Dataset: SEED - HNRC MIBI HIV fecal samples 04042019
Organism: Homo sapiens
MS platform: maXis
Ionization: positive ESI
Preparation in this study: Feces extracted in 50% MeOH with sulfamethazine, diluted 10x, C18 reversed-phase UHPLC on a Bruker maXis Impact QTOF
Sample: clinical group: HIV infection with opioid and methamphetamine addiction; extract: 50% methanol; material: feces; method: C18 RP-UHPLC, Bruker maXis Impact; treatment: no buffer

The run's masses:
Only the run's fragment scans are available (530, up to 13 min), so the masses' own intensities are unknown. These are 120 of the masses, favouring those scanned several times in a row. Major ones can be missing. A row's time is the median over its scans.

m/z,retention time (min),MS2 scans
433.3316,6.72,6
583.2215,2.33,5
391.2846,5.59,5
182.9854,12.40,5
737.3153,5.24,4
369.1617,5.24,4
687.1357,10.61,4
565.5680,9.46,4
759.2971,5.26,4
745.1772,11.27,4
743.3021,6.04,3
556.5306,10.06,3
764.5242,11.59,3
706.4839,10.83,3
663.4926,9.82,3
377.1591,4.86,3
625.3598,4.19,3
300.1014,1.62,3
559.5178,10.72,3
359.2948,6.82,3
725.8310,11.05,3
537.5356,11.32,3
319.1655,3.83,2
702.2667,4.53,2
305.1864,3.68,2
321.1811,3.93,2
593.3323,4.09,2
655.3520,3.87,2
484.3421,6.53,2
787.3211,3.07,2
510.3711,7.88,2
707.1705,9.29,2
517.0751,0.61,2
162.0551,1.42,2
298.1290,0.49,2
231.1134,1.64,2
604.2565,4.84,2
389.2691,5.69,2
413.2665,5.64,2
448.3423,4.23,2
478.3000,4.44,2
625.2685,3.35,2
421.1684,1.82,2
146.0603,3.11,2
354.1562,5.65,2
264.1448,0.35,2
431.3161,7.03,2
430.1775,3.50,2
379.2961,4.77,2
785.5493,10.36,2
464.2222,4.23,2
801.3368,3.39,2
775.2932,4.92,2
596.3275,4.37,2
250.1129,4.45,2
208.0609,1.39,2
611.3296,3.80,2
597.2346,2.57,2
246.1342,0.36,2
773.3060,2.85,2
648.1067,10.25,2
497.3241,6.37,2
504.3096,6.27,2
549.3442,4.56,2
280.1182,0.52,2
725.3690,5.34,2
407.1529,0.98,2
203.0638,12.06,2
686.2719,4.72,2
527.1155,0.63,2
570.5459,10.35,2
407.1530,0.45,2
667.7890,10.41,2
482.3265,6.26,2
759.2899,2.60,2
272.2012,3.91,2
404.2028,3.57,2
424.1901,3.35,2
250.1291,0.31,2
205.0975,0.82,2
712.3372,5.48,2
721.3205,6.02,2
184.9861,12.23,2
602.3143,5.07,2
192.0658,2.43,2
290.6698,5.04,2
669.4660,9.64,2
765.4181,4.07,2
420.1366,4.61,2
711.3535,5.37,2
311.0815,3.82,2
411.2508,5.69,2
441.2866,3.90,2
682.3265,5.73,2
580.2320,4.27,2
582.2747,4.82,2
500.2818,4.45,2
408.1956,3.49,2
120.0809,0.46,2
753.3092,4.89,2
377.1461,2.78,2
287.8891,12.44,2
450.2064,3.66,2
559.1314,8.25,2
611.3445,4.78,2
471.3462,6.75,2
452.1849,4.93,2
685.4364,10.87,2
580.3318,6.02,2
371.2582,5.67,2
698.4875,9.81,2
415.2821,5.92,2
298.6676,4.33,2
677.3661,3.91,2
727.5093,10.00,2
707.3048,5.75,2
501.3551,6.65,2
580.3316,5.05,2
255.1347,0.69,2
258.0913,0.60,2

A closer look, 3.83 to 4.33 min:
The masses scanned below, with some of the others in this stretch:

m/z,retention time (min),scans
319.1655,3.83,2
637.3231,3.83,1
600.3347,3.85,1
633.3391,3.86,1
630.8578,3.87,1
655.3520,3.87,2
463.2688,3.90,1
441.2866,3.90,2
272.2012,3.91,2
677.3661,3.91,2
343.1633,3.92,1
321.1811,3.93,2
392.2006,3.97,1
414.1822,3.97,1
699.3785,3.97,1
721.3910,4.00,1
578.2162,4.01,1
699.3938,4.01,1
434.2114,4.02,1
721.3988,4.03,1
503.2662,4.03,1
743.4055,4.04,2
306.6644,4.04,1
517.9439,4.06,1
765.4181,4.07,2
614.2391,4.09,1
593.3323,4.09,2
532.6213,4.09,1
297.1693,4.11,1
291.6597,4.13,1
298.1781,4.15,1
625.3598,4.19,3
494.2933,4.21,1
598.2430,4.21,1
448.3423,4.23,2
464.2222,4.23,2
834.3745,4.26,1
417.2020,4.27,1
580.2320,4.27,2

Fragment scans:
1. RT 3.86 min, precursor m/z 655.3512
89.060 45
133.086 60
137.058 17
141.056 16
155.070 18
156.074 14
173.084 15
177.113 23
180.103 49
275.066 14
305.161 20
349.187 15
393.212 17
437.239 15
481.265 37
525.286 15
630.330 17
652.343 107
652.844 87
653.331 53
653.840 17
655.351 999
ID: Tentative composition C30H55O15+. This scan alone may not settle the call.

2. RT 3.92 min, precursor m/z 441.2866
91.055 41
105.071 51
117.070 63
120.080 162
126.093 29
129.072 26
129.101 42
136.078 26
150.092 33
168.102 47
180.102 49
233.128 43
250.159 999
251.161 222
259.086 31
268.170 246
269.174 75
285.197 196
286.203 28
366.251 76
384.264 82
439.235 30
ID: Ion C25H37N4O3+, likely [M+H]+ of C25H36N4O3; structure open.
Candidates for C25H36N4O3 [M+H]+, with the chance of each:
- CNC(=O)NC(C(=O)NC(Cc1ccccc1)CC(O)C(N)Cc1ccccc1)C(C)C (in silico) (17%)
- not listed (83%)
Annotated peaks:
- 91.055 C7H7+
- 105.071 C8H9+
- 117.070 C9H9+
- 120.080 C8H10N+
- 168.102 C9H14NO2+
- 180.102 C10H14NO2+
- 233.128 C13H17N2O2+
- 250.159 C18H20N+
- 268.170 C18H22NO+
- 285.197 C18H25N2O+
- 384.264 C23H34N3O2+ (loss of C2H3NO)

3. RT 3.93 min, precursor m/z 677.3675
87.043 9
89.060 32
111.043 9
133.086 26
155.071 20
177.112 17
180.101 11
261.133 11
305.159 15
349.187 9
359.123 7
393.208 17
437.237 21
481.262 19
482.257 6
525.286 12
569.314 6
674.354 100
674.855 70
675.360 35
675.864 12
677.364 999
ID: Fragments with one fitting formula: 89.060 C4H9O2+, 87.043 C4H7O2+. Often a marker: 89.060 (polyethylene glycol unit); isomers are possible. No confident formula. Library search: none.

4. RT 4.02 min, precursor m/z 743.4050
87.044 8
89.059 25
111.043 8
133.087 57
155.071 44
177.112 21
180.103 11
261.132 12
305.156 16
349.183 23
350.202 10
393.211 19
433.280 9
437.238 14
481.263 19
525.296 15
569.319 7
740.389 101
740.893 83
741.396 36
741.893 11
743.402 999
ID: Fragments with one fitting formula: 155.071 C8H11O3+, 133.087 C6H13O3+, 89.059 C4H9O2+, 87.044 C4H7O2+. Often a marker: 133.087 (polyethylene glycol unit), 89.059 (polyethylene glycol unit); isomers are possible. No confident formula. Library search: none.

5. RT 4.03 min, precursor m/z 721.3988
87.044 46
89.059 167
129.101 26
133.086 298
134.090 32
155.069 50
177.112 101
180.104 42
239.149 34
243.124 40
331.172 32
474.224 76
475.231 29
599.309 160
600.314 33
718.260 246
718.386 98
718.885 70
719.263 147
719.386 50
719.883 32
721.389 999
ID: Fragments with one fitting formula: 89.059 C4H9O2+, 87.044 C4H7O2+. Often a marker: 89.059 (polyethylene glycol unit); isomers are possible. No confident formula. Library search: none.

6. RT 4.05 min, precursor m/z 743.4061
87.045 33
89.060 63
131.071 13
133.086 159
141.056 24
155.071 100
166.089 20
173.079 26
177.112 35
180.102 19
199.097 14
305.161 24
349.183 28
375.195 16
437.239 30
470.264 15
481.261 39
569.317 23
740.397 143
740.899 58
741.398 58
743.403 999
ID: Fragments with one fitting formula: 155.071 C8H11O3+, 131.071 C6H11O3+, 89.060 C4H9O2+, 87.045 C4H7O2+. Often a marker: 89.060 (polyethylene glycol unit); isomers are possible. No confident formula. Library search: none.

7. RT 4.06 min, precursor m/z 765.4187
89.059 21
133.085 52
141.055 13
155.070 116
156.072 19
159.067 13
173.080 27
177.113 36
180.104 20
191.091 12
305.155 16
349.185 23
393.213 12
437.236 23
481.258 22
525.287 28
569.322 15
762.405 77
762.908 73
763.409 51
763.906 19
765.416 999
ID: Fragments with one fitting formula: 141.055 C7H9O3+, 89.059 C4H9O2+. Often a marker: 89.059 (polyethylene glycol unit); isomers are possible. No confident formula. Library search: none.

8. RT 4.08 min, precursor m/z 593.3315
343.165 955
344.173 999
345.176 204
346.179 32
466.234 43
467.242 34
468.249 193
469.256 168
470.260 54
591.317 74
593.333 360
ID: Ion C33H45N4O6+, likely [M+H]+ of C33H44N4O6; structure open. Class: Tetrapyrroles and derivatives.
Candidates for C33H44N4O6 [M+H]+, with the chance of each:
- CCC1=C(C)C(=O)NC1CC1=NC(=Cc2[nH]c(CC3NC(=O)C(CC)C3C)c(C)c2CCC(=O)O)C(CCC(=O)O)=C1C (in silico) (12%)
- CCC=C(C)C(Cc1[nH]c(C=C2N=C(CC3NC(=O)C(C)=C3CC)C(C)=C2CCC(=O)O)c(CCC(=O)O)c1C)NC=O (4%)
- not listed (84%)
Annotated peaks:
- 343.165 C19H23N2O4+
- 344.173 C19H24N2O4+•
- 466.234 C26H32N3O5+
- 468.249 C26H34N3O5+
- 469.256 C26H35N3O5+•
- 593.333 precursor

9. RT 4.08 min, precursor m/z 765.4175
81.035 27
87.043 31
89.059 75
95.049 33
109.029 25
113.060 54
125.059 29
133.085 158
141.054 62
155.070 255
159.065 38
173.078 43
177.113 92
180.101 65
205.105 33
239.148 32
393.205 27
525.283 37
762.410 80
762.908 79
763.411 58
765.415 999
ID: Fragments with one fitting formula: 113.060 C6H9O2+, 109.029 C6H5O2+, 89.059 C4H9O2+. Often a marker: 89.059 (polyethylene glycol unit); isomers are possible. No confident formula. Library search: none.

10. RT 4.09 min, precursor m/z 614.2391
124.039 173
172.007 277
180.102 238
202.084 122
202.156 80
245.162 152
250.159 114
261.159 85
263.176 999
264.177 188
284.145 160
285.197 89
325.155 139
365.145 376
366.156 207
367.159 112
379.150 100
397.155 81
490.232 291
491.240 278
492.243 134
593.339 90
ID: Fragments with one fitting formula: 124.039 C6H6NO2+. No confident formula. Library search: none.

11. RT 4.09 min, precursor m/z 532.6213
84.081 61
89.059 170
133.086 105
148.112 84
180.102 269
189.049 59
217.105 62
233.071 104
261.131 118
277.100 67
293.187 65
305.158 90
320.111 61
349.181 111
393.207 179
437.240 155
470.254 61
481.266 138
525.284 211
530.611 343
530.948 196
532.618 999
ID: Fragments with one fitting formula: 148.112 C10H14N+, 133.086 C6H13O3+, 89.059 C4H9O2+, 84.081 C5H10N+. Often a marker: 133.086 (polyethylene glycol unit), 89.059 (polyethylene glycol unit), 84.081 (lysine or pipecolate immonium); isomers are possible. No confident formula. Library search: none.

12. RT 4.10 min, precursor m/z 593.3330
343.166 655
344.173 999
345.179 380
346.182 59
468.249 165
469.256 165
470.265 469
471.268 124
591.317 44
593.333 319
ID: Ion C33H45N4O6+, likely [M+H]+ of C33H44N4O6; structure open. Class: Tetrapyrroles and derivatives.
Candidates for C33H44N4O6 [M+H]+, with the chance of each:
- CCC1=C(C)C(=O)NC1CC1=NC(=Cc2[nH]c(CC3NC(=O)C(CC)C3C)c(C)c2CCC(=O)O)C(CCC(=O)O)=C1C (in silico) (12%)
- CCC=C(C)C(Cc1[nH]c(C=C2N=C(CC3NC(=O)C(C)=C3CC)C(C)=C2CCC(=O)O)c(CCC(=O)O)c1C)NC=O (4%)
- not listed (84%)
Annotated peaks:
- 343.166 C19H23N2O4+
- 344.173 C19H24N2O4+•
- 468.249 C26H34N3O5+
- 469.256 C26H35N3O5+•
- 470.265 C26H36N3O5+
- 593.333 precursor

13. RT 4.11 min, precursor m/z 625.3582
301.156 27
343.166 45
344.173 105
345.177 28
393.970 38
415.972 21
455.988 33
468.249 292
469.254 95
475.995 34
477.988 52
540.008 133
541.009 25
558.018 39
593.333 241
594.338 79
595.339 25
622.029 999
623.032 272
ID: The ion is C34H49N4O7+. This scan alone may not settle the call. Some main peaks are unassigned, so the spectrum may be mixed.

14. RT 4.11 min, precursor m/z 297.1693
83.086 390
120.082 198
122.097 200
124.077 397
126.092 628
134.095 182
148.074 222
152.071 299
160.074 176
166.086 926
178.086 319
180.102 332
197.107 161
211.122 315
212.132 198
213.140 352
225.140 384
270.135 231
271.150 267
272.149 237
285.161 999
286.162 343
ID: Fragments with one fitting formula: 126.092 C7H12NO+, 122.097 C8H12N+, 83.086 C6H11+. No confident formula. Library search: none.

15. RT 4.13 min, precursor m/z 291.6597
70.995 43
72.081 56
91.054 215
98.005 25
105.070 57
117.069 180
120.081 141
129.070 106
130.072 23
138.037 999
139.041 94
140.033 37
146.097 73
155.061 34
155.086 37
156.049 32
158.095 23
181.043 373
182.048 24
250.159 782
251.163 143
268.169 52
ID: Fragments with one fitting formula: 91.054 C7H7+, 72.081 C4H10N+. Often a marker: 91.054 (benzyl or tropylium); isomers are possible. No confident formula. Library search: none.

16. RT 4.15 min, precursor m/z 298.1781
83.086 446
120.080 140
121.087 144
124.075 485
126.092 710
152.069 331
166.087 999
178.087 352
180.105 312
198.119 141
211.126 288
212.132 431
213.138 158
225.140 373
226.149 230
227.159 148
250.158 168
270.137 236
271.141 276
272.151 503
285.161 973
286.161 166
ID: Fragments with one fitting formula: 126.092 C7H12NO+, 120.080 C8H10N+, 83.086 C6H11+. No confident formula. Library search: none.

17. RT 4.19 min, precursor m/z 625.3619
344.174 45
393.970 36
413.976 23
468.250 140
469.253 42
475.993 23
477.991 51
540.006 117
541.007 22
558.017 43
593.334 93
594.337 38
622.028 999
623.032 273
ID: The ion is C34H49N4O7+. This scan alone may not settle the call. Some main peaks are unassigned, so the spectrum may be mixed.

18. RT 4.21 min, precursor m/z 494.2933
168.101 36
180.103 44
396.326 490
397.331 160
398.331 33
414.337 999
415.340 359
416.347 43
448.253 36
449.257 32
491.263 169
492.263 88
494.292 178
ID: Ion C27H44NO5S+, likely [M+H]+ of C27H43NO5S; structure open.
Annotated peaks:
- 180.103 C10H14NO2+
- 396.326 C27H42NO+ (loss of H2O4S)
- 414.337 C27H44NO2+ (loss of SO3)
- 494.292 precursor

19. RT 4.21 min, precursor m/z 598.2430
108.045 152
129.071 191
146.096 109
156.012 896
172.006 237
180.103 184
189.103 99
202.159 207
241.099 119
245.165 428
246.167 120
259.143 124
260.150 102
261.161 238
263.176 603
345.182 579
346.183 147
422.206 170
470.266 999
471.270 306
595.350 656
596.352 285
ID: Fragments with one fitting formula: 146.096 C10H12N+, 129.071 C10H9+. No confident formula. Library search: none.

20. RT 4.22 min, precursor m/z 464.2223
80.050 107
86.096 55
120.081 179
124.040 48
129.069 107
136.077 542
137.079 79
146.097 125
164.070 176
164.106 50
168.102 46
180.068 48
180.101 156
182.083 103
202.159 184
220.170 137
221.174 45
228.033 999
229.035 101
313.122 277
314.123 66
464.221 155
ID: Ion C23H34N3O5S+, likely [M+H]+ of C23H33N3O5S; structure open.
Annotated peaks:
- 80.050 C5H6N+
- 86.096 C5H12N+
- 120.081 C8H10N+
- 124.040 C6H6NO2+
- 129.069 C10H9+
- 136.077 C8H10NO+
- 146.097 C10H12N+
- 164.070 C9H10NO2+
- 168.102 C9H14NO2+
- 180.101 C10H14NO2+
- 202.159 C14H20N+
- 220.170 C14H22NO+
- 228.033 C9H10NO4S+
- 313.122 C14H21N2O4S+
- 314.123 C18H20NO2S+
- 464.221 precursor

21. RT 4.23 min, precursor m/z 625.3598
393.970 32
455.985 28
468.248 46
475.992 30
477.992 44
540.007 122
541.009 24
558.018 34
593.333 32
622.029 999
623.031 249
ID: The ion is C34H49N4O7+. This scan alone may not settle the call. Some main peaks are unassigned, so the spectrum may be mixed.

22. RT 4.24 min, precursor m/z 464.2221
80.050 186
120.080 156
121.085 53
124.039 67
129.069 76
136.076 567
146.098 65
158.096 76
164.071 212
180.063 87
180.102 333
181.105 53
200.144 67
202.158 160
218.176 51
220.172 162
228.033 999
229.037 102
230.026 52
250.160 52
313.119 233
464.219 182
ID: Ion C23H34N3O5S+, likely [M+H]+ of C23H33N3O5S; structure open.
Annotated peaks:
- 80.050 C5H6N+
- 124.039 C6H6NO2+
- 136.076 C8H10NO+
- 146.098 C10H12N+
- 158.096 C11H12N+
- 164.071 C9H10NO2+
- 180.102 C10H14NO2+
- 200.144 C14H18N+
- 218.176 C11H24NO3+
- 228.033 C9H10NO4S+
- 230.026 C12H8NO2S+
- 313.119 C17H17N2O4+
- 464.219 precursor

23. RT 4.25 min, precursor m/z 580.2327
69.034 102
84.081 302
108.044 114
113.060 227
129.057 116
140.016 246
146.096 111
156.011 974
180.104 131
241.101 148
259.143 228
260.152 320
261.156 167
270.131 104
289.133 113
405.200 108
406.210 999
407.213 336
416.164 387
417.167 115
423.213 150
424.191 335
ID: Tentative composition C27H38N3O9S+.
Candidates for C27H37N3O9S [M+H]+, with the chance of each:
- CC(C)(O)CN(CC(O)C(Cc1ccccc1)NC(=O)OC1COC2OCC(O)C12)S(=O)(=O)c1ccc(N)cc1 (in silico) (15%)
- not listed (85%)
Annotated peaks:
- 69.034 C4H5O+
- 84.081 C5H10N+
- 108.044 C6H6NO+
- 113.060 C6H9O2+
- 129.057 C9H7N+•
- 140.016 C6H6NOS+
- 146.096 C10H12N+
- 156.011 C6H6NO2S+
- 259.143 C15H19N2O2+
- 260.152 C15H20N2O2+•
- 289.133 C19H17N2O+
- 405.200 C25H29N2OS+
- 406.210 C21H30N2O6+•
- 416.164 C21H26N3O4S+
- 423.213 C21H31N2O7+
- 424.191 C20H30N3O5S+

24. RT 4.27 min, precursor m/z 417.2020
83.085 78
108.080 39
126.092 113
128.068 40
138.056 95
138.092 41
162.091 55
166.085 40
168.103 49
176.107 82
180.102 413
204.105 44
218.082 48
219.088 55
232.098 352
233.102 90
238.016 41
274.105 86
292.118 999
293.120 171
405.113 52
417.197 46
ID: Fragments with one fitting formula: 138.056 C7H8NO2+, 126.092 C7H12NO+, 83.085 C6H11+. No confident formula. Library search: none.

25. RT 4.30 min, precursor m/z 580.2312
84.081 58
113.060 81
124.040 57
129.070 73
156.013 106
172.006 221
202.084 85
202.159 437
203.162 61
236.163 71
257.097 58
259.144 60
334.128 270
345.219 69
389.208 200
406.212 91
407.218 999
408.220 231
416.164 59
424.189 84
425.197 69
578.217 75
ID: Tentative composition C27H38N3O9S+.
Annotated peaks:
- 84.081 C5H10N+
- 113.060 C6H9O2+
- 124.040 C6H6NO2+
- 129.070 C10H9+
- 172.006 C6H6NO3S+
- 202.159 C14H20N+
- 259.144 C15H19N2O2+
- 345.219 C17H33N2O3S+
- 389.208 C21H29N2O5+
- 406.212 C24H28N3O3+
- 407.218 C21H31N2O6+
- 416.164 C21H26N3O4S+

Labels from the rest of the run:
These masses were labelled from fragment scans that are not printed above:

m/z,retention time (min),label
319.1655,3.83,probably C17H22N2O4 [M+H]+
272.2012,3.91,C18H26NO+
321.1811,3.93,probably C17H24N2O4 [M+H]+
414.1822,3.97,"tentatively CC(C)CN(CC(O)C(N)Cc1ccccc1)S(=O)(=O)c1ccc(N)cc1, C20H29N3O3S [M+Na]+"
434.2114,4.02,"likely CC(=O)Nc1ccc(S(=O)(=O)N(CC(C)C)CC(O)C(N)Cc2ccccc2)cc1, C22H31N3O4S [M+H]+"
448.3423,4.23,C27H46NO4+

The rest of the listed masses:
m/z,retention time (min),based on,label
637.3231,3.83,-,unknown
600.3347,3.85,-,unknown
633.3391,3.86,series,"likely an ethoxylated polymer, one of a series with steps of C2H4O"
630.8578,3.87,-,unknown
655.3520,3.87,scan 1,"tentatively C30H55O15+, in a PEG-type series, so probably a contaminant"
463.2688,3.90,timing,probably [M+Na]+ of the molecule that gives 441.2866 (C25H36N4O3)
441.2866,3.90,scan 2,probably C25H36N4O3 [M+H]+
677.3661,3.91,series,"likely an ethoxylated polymer, one of a series with steps of C2H4O"
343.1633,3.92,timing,probably [M+Na]+ of the molecule that gives 321.1811 (C17H24N2O4)
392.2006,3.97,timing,probably [M+H]+ of the molecule that gives 414.1822 (C20H29N3O3S)
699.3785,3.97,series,"likely an ethoxylated polymer, one of a series with steps of C2H4O"
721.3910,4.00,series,"likely an ethoxylated polymer, one of a series with steps of C2H4O"
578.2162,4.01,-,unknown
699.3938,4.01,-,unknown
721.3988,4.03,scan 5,unknown
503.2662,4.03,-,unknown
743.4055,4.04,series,"likely an ethoxylated polymer, one of a series with steps of C2H4O"
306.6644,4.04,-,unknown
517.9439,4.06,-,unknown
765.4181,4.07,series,"likely an ethoxylated polymer, one of a series with steps of C2H4O"
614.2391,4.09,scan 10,unknown
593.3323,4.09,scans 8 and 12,probably C33H44N4O6 [M+H]+
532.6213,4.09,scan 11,unknown
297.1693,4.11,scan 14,unknown
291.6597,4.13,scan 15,unknown
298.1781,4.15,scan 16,unknown
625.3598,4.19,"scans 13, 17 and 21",probably C34H49N4O7+ (the spectrum may be mixed)
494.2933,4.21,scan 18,probably C27H43NO5S [M+H]+
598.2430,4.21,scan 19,unknown
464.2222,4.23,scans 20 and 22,probably C23H33N3O5S [M+H]+
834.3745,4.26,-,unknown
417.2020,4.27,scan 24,unknown
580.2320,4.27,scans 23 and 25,tentatively C27H38N3O9S+

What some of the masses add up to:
- At 3.90 min, 2 masses probably come from one molecule, C25H36N4O3: 441.2866 [M+H]+ and 463.2688 [M+Na]+.
- At 3.93 min, 2 masses probably come from one molecule, C17H24N2O4: 321.1811 [M+H]+ and 343.1633 [M+Na]+.
- At 3.97 min, 2 masses probably come from one molecule, tentatively CC(C)CN(CC(O)C(N)Cc1ccccc1)S(=O)(=O)c1ccc(N)cc1 (C20H29N3O3S): 414.1822 [M+Na]+ and 392.2006 [M+H]+.